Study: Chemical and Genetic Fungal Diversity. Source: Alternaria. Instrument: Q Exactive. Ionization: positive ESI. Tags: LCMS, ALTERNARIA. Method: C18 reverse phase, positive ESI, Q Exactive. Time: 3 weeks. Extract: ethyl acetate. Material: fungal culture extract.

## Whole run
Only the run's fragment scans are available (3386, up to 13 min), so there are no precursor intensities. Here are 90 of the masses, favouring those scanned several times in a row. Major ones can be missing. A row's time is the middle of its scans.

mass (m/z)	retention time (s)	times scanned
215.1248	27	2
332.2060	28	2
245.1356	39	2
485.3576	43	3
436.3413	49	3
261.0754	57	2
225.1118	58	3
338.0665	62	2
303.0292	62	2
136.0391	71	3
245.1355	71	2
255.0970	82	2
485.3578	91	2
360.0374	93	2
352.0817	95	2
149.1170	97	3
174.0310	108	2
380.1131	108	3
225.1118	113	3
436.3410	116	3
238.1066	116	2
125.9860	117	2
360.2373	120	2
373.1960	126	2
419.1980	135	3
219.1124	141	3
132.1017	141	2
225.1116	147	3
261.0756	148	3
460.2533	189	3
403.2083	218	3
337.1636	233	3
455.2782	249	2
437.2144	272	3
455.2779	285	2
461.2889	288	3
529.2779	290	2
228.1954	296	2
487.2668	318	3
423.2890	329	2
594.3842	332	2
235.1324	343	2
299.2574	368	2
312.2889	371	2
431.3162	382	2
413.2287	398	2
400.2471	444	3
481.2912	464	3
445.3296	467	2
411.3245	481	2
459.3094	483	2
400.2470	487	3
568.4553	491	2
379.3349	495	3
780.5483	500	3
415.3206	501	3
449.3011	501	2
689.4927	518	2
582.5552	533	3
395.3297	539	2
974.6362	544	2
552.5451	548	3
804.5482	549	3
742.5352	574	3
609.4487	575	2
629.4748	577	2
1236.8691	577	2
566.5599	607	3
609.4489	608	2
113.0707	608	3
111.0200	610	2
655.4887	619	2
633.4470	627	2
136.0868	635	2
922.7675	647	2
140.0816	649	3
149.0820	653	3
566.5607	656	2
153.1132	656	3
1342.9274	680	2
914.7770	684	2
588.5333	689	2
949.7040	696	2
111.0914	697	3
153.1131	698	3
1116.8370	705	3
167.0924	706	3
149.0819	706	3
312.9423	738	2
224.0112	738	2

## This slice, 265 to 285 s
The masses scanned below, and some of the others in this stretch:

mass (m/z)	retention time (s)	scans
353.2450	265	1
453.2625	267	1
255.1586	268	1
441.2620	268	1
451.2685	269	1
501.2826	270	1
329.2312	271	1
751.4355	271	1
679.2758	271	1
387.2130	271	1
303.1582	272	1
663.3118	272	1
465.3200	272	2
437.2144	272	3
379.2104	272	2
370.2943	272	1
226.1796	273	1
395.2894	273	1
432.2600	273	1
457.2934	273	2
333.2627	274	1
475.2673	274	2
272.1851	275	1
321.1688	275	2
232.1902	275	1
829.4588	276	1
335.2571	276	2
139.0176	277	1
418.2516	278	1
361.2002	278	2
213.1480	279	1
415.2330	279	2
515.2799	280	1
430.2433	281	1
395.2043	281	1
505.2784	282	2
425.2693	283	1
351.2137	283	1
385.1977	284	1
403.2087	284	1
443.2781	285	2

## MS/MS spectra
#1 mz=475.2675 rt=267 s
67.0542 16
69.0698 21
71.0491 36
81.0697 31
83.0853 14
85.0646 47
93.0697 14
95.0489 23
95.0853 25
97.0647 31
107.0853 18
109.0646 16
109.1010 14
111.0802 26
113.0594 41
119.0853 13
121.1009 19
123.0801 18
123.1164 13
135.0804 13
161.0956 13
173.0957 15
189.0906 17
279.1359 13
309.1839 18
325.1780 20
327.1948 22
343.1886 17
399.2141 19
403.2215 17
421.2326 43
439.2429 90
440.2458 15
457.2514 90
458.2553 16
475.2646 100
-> By mass alone: 135.0804 C9H11O+, 123.0801 C8H11O+, 119.0853 C9H11+, 113.0594 C6H9O2+, 111.0802 C7H11O+, 109.1010 C8H13+, 109.0646 C7H9O+, 107.0853 C8H11+, 97.0647 C6H9O+, 95.0853 C7H11+, 95.0489 C6H7O+, 93.0697 C7H9+, 85.0646 C5H9O+, 83.0853 C6H11+, 81.0697 C6H9+, 71.0491 C4H7O+, 69.0698 C5H9+, 67.0542 C5H7+.

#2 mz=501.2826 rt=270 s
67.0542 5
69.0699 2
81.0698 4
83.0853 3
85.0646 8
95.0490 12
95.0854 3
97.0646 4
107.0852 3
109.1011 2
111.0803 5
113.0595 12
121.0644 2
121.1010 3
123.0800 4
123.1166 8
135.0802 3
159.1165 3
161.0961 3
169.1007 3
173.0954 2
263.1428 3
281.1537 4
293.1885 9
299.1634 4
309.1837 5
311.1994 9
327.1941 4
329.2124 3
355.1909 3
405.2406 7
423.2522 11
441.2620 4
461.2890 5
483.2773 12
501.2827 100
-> Ion formula probably C27H42NaO7+.
Assigned peaks: 501.2827 C27H42NaO7+ (precursor); 461.2890 C27H41O6+; 441.2620 C27H37O5+; 423.2522 C27H35O4+; 327.1941 C21H27O3+; 311.1994 C21H27O2+; 299.1634 C19H23O3+; 263.1428 C19H19O+; 173.0954 C12H13O+; 169.1007 C13H13+; 161.0961 C11H13O+; 159.1165 C12H15+; 135.0802 C9H11O+; 123.0800 C8H11O+; 121.0644 C8H9O+; 113.0595 C6H9O2+; 111.0803 C7H11O+; 109.1011 C8H13+; 107.0852 C8H11+; 97.0646 C6H9O+; 95.0854 C7H11+; 95.0490 C6H7O+; 85.0646 C5H9O+; 83.0853 C6H11+; 81.0698 C6H9+; 69.0699 C5H9+; 67.0542 C5H7+

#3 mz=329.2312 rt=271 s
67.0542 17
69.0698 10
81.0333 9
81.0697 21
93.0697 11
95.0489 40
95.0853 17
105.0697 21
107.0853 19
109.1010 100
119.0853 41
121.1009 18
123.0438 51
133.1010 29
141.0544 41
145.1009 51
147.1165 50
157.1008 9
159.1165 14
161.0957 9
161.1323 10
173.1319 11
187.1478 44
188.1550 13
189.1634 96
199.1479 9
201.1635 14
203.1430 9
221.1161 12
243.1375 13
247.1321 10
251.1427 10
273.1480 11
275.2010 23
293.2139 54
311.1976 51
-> Ion formula probably C18H33O5+. A better scan would help confirm this.
Assigned peaks: 275.2010 C18H27O2+; 201.1635 C15H21+; 199.1479 C15H19+; 173.1319 C13H17+; 161.1323 C12H17+; 161.0957 C11H13O+; 159.1165 C12H15+; 157.1008 C12H13+; 147.1165 C11H15+; 145.1009 C11H13+; 141.0544 C7H9O3+; 123.0438 C7H7O2+; 119.0853 C9H11+; 109.1010 C8H13+; 107.0853 C8H11+; 105.0697 C8H9+; 95.0853 C7H11+; 95.0489 C6H7O+; 93.0697 C7H9+; 81.0697 C6H9+; 81.0333 C5H5O+; 69.0698 C5H9+; 67.0542 C5H7+

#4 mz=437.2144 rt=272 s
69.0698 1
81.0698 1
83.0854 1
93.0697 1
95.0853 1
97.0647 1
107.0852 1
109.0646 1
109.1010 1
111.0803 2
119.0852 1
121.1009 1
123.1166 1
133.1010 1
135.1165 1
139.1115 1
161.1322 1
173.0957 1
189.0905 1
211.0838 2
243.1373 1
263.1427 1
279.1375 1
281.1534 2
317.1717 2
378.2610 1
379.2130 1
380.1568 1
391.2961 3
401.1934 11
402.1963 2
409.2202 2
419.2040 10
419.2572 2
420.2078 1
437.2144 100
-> [M+Na]+ of C22H30N4O4; probably Tentoxin, CC(C)CC1NC(=O)C(C)N(C)C(=O)CNC(=O)C(=Cc2ccccc2)N(C)C1=O or a near isomer. Class: Carboxylic acids and derivatives. Another ion of the same compound would help confirm this.
Assigned peaks: 437.2144 C22H30N4NaO4+ (precursor); 419.2040 C22H28N4NaO3+; 409.2202 C21H30N4NaO3+; 380.1568 C19H23N3NaO4+; 379.2130 C22H27N4O2+; 317.1717 C17H26NaO4+; 281.1534 C19H21O2+; 279.1375 C19H19O2+; 263.1427 C19H19O+; 243.1373 C16H19O2+; 211.0838 C11H12N2NaO+; 189.0905 C12H13O2+; 173.0957 C12H13O+; 161.1322 C12H17+; 139.1115 C9H15O+; 135.1165 C10H15+; 119.0852 C9H11+; 111.0803 C7H11O+; 109.1010 C8H13+; 109.0646 C7H9O+; 107.0852 C8H11+; 97.0647 C6H9O+; 95.0853 C7H11+; 93.0697 C7H9+; 83.0854 C6H11+; 81.0698 C6H9+; 69.0698 C5H9+

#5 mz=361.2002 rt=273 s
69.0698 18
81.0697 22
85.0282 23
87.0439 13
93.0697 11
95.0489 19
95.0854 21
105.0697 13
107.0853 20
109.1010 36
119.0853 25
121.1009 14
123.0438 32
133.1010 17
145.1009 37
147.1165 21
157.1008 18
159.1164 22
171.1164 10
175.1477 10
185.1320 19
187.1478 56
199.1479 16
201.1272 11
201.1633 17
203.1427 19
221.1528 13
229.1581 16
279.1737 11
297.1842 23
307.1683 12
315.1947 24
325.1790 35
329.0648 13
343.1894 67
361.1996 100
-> The ion is C21H29O5+.
Assigned peaks: 361.1996 C21H29O5+ (precursor); 343.1894 C21H27O4+; 325.1790 C21H25O3+; 315.1947 C20H27O3+; 307.1683 C21H23O2+; 297.1842 C20H25O2+; 279.1737 C20H23O+; 229.1581 C16H21O+; 221.1528 C14H21O2+; 203.1427 C14H19O+; 201.1633 C15H21+; 201.1272 C14H17O+; 199.1479 C15H19+; 187.1478 C14H19+; 185.1320 C14H17+; 175.1477 C13H19+; 171.1164 C13H15+; 159.1164 C12H15+; 157.1008 C12H13+; 147.1165 C11H15+; 145.1009 C11H13+; 123.0438 C7H7O2+; 119.0853 C9H11+; 109.1010 C8H13+; 107.0853 C8H11+; 105.0697 C8H9+; 95.0854 C7H11+; 95.0489 C6H7O+; 93.0697 C7H9+; 87.0439 C4H7O2+; 85.0282 C4H5O2+; 81.0697 C6H9+; 69.0698 C5H9+

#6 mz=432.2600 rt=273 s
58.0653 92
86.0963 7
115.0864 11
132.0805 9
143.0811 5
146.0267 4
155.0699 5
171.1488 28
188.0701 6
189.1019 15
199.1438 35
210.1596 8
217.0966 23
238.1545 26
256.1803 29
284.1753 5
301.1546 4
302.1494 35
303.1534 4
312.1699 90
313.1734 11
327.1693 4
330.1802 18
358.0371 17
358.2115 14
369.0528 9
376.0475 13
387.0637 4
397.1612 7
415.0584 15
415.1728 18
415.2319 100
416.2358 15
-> Elutes with scan 4, and the two masses fit one molecule, C22H30N4O4, as [M+Na]+ there and [M+NH4]+ here. Tentatively Tentoxin, CC(C)CC1NC(=O)C(C)N(C)C(=O)CNC(=O)C(=Cc2ccccc2)N(C)C1=O or a related isomer (C22H30N4O4, [M+NH4]+). Class: Carboxylic acids and derivatives.
Assigned peaks: 415.2319 C22H31N4O4+; 358.2115 C20H28N3O3+; 330.1802 C18H24N3O3+; 312.1699 C18H22N3O2+; 302.1494 C16H20N3O3+; 301.1546 C17H21N2O3+; 284.1753 C17H22N3O+; 256.1803 C16H22N3+; 238.1545 C12H20N3O2+; 217.0966 C12H13N2O2+; 210.1596 C11H20N3O+; 199.1438 C10H19N2O2+; 189.1019 C11H13N2O+; 188.0701 C11H10NO2+; 171.1488 C9H19N2O+; 155.0699 C8H11O3+; 143.0811 C6H11N2O2+; 132.0805 C9H10N+; 115.0864 C5H11N2O+; 86.0963 C5H12N+; 58.0653 C3H8N+

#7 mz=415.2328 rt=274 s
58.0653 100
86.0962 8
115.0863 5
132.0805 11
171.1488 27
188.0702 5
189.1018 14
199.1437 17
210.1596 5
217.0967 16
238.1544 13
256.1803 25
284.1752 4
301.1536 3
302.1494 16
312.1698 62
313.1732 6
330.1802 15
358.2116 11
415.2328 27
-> [M+H]+ of Tentoxin (C22H30N4O4); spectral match. CC(C)CC1NC(=O)C(C)N(C)C(=O)CNC(=O)C(=Cc2ccccc2)N(C)C1=O Stereochemistry is not determined. Class: Organic acids and derivatives > Carboxylic acids and derivatives.
Assigned peaks: 415.2328 C22H31N4O4+ (precursor); 358.2116 C20H28N3O3+; 330.1802 C18H24N3O3+; 312.1698 C18H22N3O2+; 302.1494 C16H20N3O3+; 301.1536 C17H21N2O3+; 284.1752 C17H22N3O+; 256.1803 C16H22N3+; 238.1544 C12H20N3O2+; 217.0967 C12H13N2O2+; 210.1596 C11H20N3O+; 199.1437 C10H19N2O2+; 189.1018 C11H13N2O+; 188.0702 C11H10NO2+; 171.1488 C9H19N2O+; 132.0805 C9H10N+; 115.0863 C5H11N2O+; 86.0962 C5H12N+; 58.0653 C3H8N+

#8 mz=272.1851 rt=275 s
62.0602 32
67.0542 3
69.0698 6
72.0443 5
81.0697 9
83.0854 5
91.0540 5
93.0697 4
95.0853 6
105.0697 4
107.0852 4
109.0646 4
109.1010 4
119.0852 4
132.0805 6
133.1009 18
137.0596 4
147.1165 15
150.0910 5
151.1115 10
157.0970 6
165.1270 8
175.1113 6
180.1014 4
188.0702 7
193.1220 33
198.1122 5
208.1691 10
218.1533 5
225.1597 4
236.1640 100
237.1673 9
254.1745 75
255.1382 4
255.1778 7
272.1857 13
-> A weak lead: NAE 12:2;O2, C14H25NO4, [M+H]+.
Assigned peaks: 272.1857 C14H26NO4+ (precursor); 254.1745 C14H24NO3+; 236.1640 C14H22NO2+; 218.1533 C14H20NO+; 208.1691 C13H22NO+; 198.1122 C10H16NO3+; 193.1220 C12H17O2+; 175.1113 C12H15O+; 165.1270 C11H17O+; 151.1115 C10H15O+; 147.1165 C11H15+; 137.0596 C8H9O2+; 132.0805 C9H10N+; 119.0852 C9H11+; 109.0646 C7H9O+; 95.0853 C7H11+; 93.0697 C7H9+; 91.0540 C7H7+; 83.0854 C6H11+; 81.0697 C6H9+; 72.0443 C3H6NO+; 69.0698 C5H9+; 62.0602 C2H8NO+

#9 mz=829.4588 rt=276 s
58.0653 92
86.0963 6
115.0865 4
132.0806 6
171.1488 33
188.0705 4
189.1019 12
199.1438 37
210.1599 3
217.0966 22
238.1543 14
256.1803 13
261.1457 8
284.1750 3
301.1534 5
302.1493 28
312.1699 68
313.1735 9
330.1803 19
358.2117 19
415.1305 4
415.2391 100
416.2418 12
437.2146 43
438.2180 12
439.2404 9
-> Appears at about the same time as scan 4, and together they fit one molecule, C22H30N4O4, as [M+Na]+ there and [2M+H]+ here. So this ion is probably C44H61N8O8+.
Assigned peaks: 415.2391 C16H31N8O5+; 358.2117 C20H28N3O3+; 330.1803 C18H24N3O3+; 312.1699 C18H22N3O2+; 302.1493 C16H20N3O3+; 301.1534 C17H21N2O3+; 261.1457 C12H17N6O+; 256.1803 C16H22N3+; 238.1543 C12H20N3O2+; 217.0966 C12H13N2O2+; 199.1438 C10H19N2O2+; 189.1019 C11H13N2O+; 171.1488 C9H19N2O+; 132.0806 C9H10N+; 115.0865 C5H11N2O+; 86.0963 C5H12N+; 58.0653 C3H8N+

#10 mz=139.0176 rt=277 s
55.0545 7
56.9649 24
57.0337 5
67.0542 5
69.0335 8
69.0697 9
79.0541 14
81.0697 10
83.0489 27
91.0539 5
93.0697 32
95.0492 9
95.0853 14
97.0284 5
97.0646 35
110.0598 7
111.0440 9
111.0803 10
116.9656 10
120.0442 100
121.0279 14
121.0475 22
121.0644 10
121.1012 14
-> Reads as calcium adduct ion (CaC4H7N2O+). A better scan would help confirm this.

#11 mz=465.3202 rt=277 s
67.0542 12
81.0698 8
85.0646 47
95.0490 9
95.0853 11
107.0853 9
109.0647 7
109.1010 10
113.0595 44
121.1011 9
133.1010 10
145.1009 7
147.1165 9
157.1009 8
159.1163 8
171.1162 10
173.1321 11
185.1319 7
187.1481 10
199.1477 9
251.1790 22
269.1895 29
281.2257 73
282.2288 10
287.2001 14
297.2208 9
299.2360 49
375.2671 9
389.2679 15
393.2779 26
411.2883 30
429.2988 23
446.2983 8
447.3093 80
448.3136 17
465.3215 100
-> The ion is C27H45O6+. Class: Steroids and steroid derivatives.
Assigned peaks: 465.3215 C27H45O6+ (precursor); 447.3093 C27H43O5+; 429.2988 C27H41O4+; 411.2883 C27H39O3+; 393.2779 C27H37O2+; 389.2679 C24H37O4+; 375.2671 C27H35O+; 299.2360 C21H31O+; 287.2001 C19H27O2+; 251.1790 C19H23+; 199.1477 C15H19+; 187.1481 C14H19+; 185.1319 C14H17+; 173.1321 C13H17+; 171.1162 C13H15+; 159.1163 C12H15+; 157.1009 C12H13+; 147.1165 C11H15+; 145.1009 C11H13+; 113.0595 C6H9O2+; 109.1010 C8H13+; 109.0647 C7H9O+; 107.0853 C8H11+; 95.0853 C7H11+; 95.0490 C6H7O+; 85.0646 C5H9O+; 81.0698 C6H9+; 67.0542 C5H7+

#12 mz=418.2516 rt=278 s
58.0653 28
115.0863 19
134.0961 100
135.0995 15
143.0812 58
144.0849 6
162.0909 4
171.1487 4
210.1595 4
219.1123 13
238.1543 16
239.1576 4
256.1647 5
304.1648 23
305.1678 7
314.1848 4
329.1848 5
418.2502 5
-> Ion formula probably C22H33N4O4+. The selected precursor is its M+1 isotope peak.

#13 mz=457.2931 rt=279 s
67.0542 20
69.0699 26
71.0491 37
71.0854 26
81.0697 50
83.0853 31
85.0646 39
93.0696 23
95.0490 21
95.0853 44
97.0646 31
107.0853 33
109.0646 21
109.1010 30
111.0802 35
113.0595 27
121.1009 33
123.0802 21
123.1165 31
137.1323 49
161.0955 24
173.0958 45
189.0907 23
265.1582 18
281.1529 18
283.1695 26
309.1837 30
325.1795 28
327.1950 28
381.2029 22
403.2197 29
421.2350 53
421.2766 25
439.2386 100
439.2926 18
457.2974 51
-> By mass alone: 137.1323 C10H17+, 123.0802 C8H11O+, 113.0595 C6H9O2+, 111.0802 C7H11O+, 109.1010 C8H13+, 109.0646 C7H9O+, 107.0853 C8H11+, 97.0646 C6H9O+, 95.0853 C7H11+, 95.0490 C6H7O+, 93.0696 C7H9+, 85.0646 C5H9O+, 83.0853 C6H11+, 81.0697 C6H9+, 71.0854 C5H11+, 71.0491 C4H7O+, 69.0699 C5H9+, 67.0542 C5H7+.

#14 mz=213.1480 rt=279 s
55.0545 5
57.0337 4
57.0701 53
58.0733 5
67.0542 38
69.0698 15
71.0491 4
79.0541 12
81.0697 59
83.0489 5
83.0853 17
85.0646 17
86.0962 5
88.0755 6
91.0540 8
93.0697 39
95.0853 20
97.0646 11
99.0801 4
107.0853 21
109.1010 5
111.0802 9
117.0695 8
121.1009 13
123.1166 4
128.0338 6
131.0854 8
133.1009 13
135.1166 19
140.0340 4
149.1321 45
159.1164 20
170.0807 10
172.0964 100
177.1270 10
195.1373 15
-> The ion is C12H21O3+.
Assigned peaks: 195.1373 C12H19O2+; 177.1270 C12H17O+; 159.1164 C12H15+; 149.1321 C11H17+; 135.1166 C10H15+; 131.0854 C10H11+; 117.0695 C9H9+; 111.0802 C7H11O+; 109.1010 C8H13+; 107.0853 C8H11+; 99.0801 C6H11O+; 97.0646 C6H9O+; 95.0853 C7H11+; 93.0697 C7H9+; 91.0540 C7H7+; 85.0646 C5H9O+; 83.0853 C6H11+; 83.0489 C5H7O+; 81.0697 C6H9+; 79.0541 C6H7+; 71.0491 C4H7O+; 69.0698 C5H9+; 67.0542 C5H7+; 57.0701 C4H9+; 57.0337 C3H5O+; 55.0545 C4H7+

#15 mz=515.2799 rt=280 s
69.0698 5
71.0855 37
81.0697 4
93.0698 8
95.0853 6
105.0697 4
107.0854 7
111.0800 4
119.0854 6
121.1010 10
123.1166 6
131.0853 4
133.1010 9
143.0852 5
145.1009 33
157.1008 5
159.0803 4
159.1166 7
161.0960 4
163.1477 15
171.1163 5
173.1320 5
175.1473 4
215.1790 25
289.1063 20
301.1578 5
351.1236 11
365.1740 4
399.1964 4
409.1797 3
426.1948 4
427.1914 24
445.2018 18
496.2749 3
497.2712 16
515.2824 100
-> Candidate ion formulas, none certain: C21H43N2O12+, score 0.79. Assuming C21H43N2O12+: assigned product ions: 497.2712 C21H41N2O11+, 445.2018 C16H33N2O12+, 427.1914 C16H31N2O11+, 426.1948 C17H32NO11+, 399.1964 C15H31N2O10+, 351.1236 C9H23N2O12+, 215.1790 C16H23+, 175.1473 C13H19+, 173.1320 C13H17+, 171.1163 C13H15+, 163.1477 C12H19+, 161.0960 C11H13O+, 159.1166 C12H15+, 159.0803 C11H11O+, 157.1008 C12H13+, 145.1009 C11H13+, 143.0852 C11H11+, 131.0853 C10H11+, 119.0854 C9H11+, 111.0800 C7H11O+, 107.0854 C8H11+, 105.0697 C8H9+, 95.0853 C7H11+, 93.0698 C7H9+, 81.0697 C6H9+, 71.0855 C5H11+, 69.0698 C5H9+.

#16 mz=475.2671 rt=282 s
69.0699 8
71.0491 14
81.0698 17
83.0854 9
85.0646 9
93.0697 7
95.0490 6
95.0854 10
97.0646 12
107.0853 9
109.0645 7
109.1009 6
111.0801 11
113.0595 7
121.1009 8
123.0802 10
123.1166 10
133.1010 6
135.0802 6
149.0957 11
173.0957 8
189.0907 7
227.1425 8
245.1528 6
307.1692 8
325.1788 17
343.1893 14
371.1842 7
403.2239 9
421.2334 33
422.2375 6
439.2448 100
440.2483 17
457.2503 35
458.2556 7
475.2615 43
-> The ion is C27H39O7+.

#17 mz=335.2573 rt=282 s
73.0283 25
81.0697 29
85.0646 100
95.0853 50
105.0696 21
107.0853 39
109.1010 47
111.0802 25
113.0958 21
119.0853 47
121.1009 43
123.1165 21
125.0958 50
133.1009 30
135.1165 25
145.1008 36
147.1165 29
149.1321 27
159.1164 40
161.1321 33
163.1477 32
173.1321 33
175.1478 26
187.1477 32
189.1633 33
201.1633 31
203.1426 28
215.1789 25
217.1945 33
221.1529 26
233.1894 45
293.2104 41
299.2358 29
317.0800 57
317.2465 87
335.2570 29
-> The ion is C21H35O3+.
Assigned peaks: 335.2570 C21H35O3+ (precursor); 317.2465 C21H33O2+; 299.2358 C21H31O+; 293.2104 C18H29O3+; 233.1894 C16H25O+; 221.1529 C14H21O2+; 217.1945 C16H25+; 215.1789 C16H23+; 203.1426 C14H19O+; 201.1633 C15H21+; 189.1633 C14H21+; 187.1477 C14H19+; 175.1478 C13H19+; 173.1321 C13H17+; 163.1477 C12H19+; 161.1321 C12H17+; 159.1164 C12H15+; 149.1321 C11H17+; 147.1165 C11H15+; 145.1008 C11H13+; 135.1165 C10H15+; 125.0958 C8H13O+; 119.0853 C9H11+; 113.0958 C7H13O+; 111.0802 C7H11O+; 109.1010 C8H13+; 107.0853 C8H11+; 105.0696 C8H9+; 95.0853 C7H11+; 85.0646 C5H9O+; 81.0697 C6H9+; 73.0283 C3H5O2+

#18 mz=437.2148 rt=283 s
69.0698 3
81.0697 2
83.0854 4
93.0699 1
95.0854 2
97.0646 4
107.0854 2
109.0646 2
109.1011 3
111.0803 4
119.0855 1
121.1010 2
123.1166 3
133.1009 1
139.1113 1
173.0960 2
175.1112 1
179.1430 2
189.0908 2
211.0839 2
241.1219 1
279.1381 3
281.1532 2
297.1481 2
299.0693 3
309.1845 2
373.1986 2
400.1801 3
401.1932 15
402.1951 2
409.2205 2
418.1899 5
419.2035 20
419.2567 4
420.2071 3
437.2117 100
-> Neutral losses: H2O to 419.2035, 2 H2O to 401.1932. By mass alone: 139.1113 C9H15O+, 119.0855 C9H11+, 111.0803 C7H11O+, 109.1011 C8H13+, 109.0646 C7H9O+, 107.0854 C8H11+, 97.0646 C6H9O+, 95.0854 C7H11+, 93.0699 C7H9+, 83.0854 C6H11+, 81.0697 C6H9+, 69.0698 C5H9+. Candidate ion formulas, none certain: C22H30N4NaO4+, score 0.27.

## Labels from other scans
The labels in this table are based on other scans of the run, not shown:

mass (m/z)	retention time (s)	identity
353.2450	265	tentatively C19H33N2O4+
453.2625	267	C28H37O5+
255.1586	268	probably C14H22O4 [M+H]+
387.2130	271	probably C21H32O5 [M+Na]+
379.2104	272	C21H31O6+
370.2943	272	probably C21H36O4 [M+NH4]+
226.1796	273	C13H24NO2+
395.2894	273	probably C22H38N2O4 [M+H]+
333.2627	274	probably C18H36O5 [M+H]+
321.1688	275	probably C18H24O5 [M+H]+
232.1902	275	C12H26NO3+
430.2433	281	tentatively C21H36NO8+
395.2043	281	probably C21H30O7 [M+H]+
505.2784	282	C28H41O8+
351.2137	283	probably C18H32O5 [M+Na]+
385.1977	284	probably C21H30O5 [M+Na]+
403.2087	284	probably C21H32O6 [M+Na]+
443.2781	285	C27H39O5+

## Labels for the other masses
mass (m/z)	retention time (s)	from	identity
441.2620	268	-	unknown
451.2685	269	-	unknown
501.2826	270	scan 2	tentatively C27H42NaO7+
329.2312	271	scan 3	tentatively C18H33O5+
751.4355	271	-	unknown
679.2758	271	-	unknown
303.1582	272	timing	probably [M+H-H2O]+ of the molecule that gives 321.1688 (C18H24O5)
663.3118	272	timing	probably [2M+Na]+ of the molecule that gives 321.1688 (C18H24O5)
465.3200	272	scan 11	C27H45O6+
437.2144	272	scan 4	likely Tentoxin or an isomer, C22H30N4O4 [M+Na]+
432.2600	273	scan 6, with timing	probably [M+NH4]+ of the molecule that gives 437.2144 (likely Tentoxin or an isomer)
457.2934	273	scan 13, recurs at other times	unknown (perhaps background, or a peak's tail)
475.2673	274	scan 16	probably C27H39O7+
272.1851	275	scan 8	tentatively NAE 12:2;O2, C14H25NO4 [M+H]+
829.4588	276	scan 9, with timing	probably [2M+H]+ of the molecule that gives 437.2144 (likely Tentoxin or an isomer)
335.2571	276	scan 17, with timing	probably [M+H-H2O]+ of the molecule that gives 370.2943 (C21H36O4)
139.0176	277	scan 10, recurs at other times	probably a calcium adduct ion (perhaps background, or a peak's tail)
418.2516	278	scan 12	perhaps an isotope peak of C22H33N4O4+
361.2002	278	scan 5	C21H29O5+
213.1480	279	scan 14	C12H21O3+
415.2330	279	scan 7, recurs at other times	putatively Tentoxin or an isomer, C22H30N4O4 [M+H]+ (perhaps background, or a peak's tail)
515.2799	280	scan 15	unknown
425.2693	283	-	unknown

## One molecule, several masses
- At 272 s, 3 masses probably come from one molecule, likely Tentoxin or an isomer (C22H30N4O4): 437.2144 [M+Na]+, 432.2600 [M+NH4]+ and 829.4588 [2M+H]+.
- At 272 s, 2 masses probably come from one molecule, C21H36O4: 370.2943 [M+NH4]+ and 335.2571 [M+H-H2O]+.
- At 275 s, 3 masses probably come from one molecule, C18H24O5: 321.1688 [M+H]+, 303.1582 [M+H-H2O]+ and 663.3118 [2M+Na]+.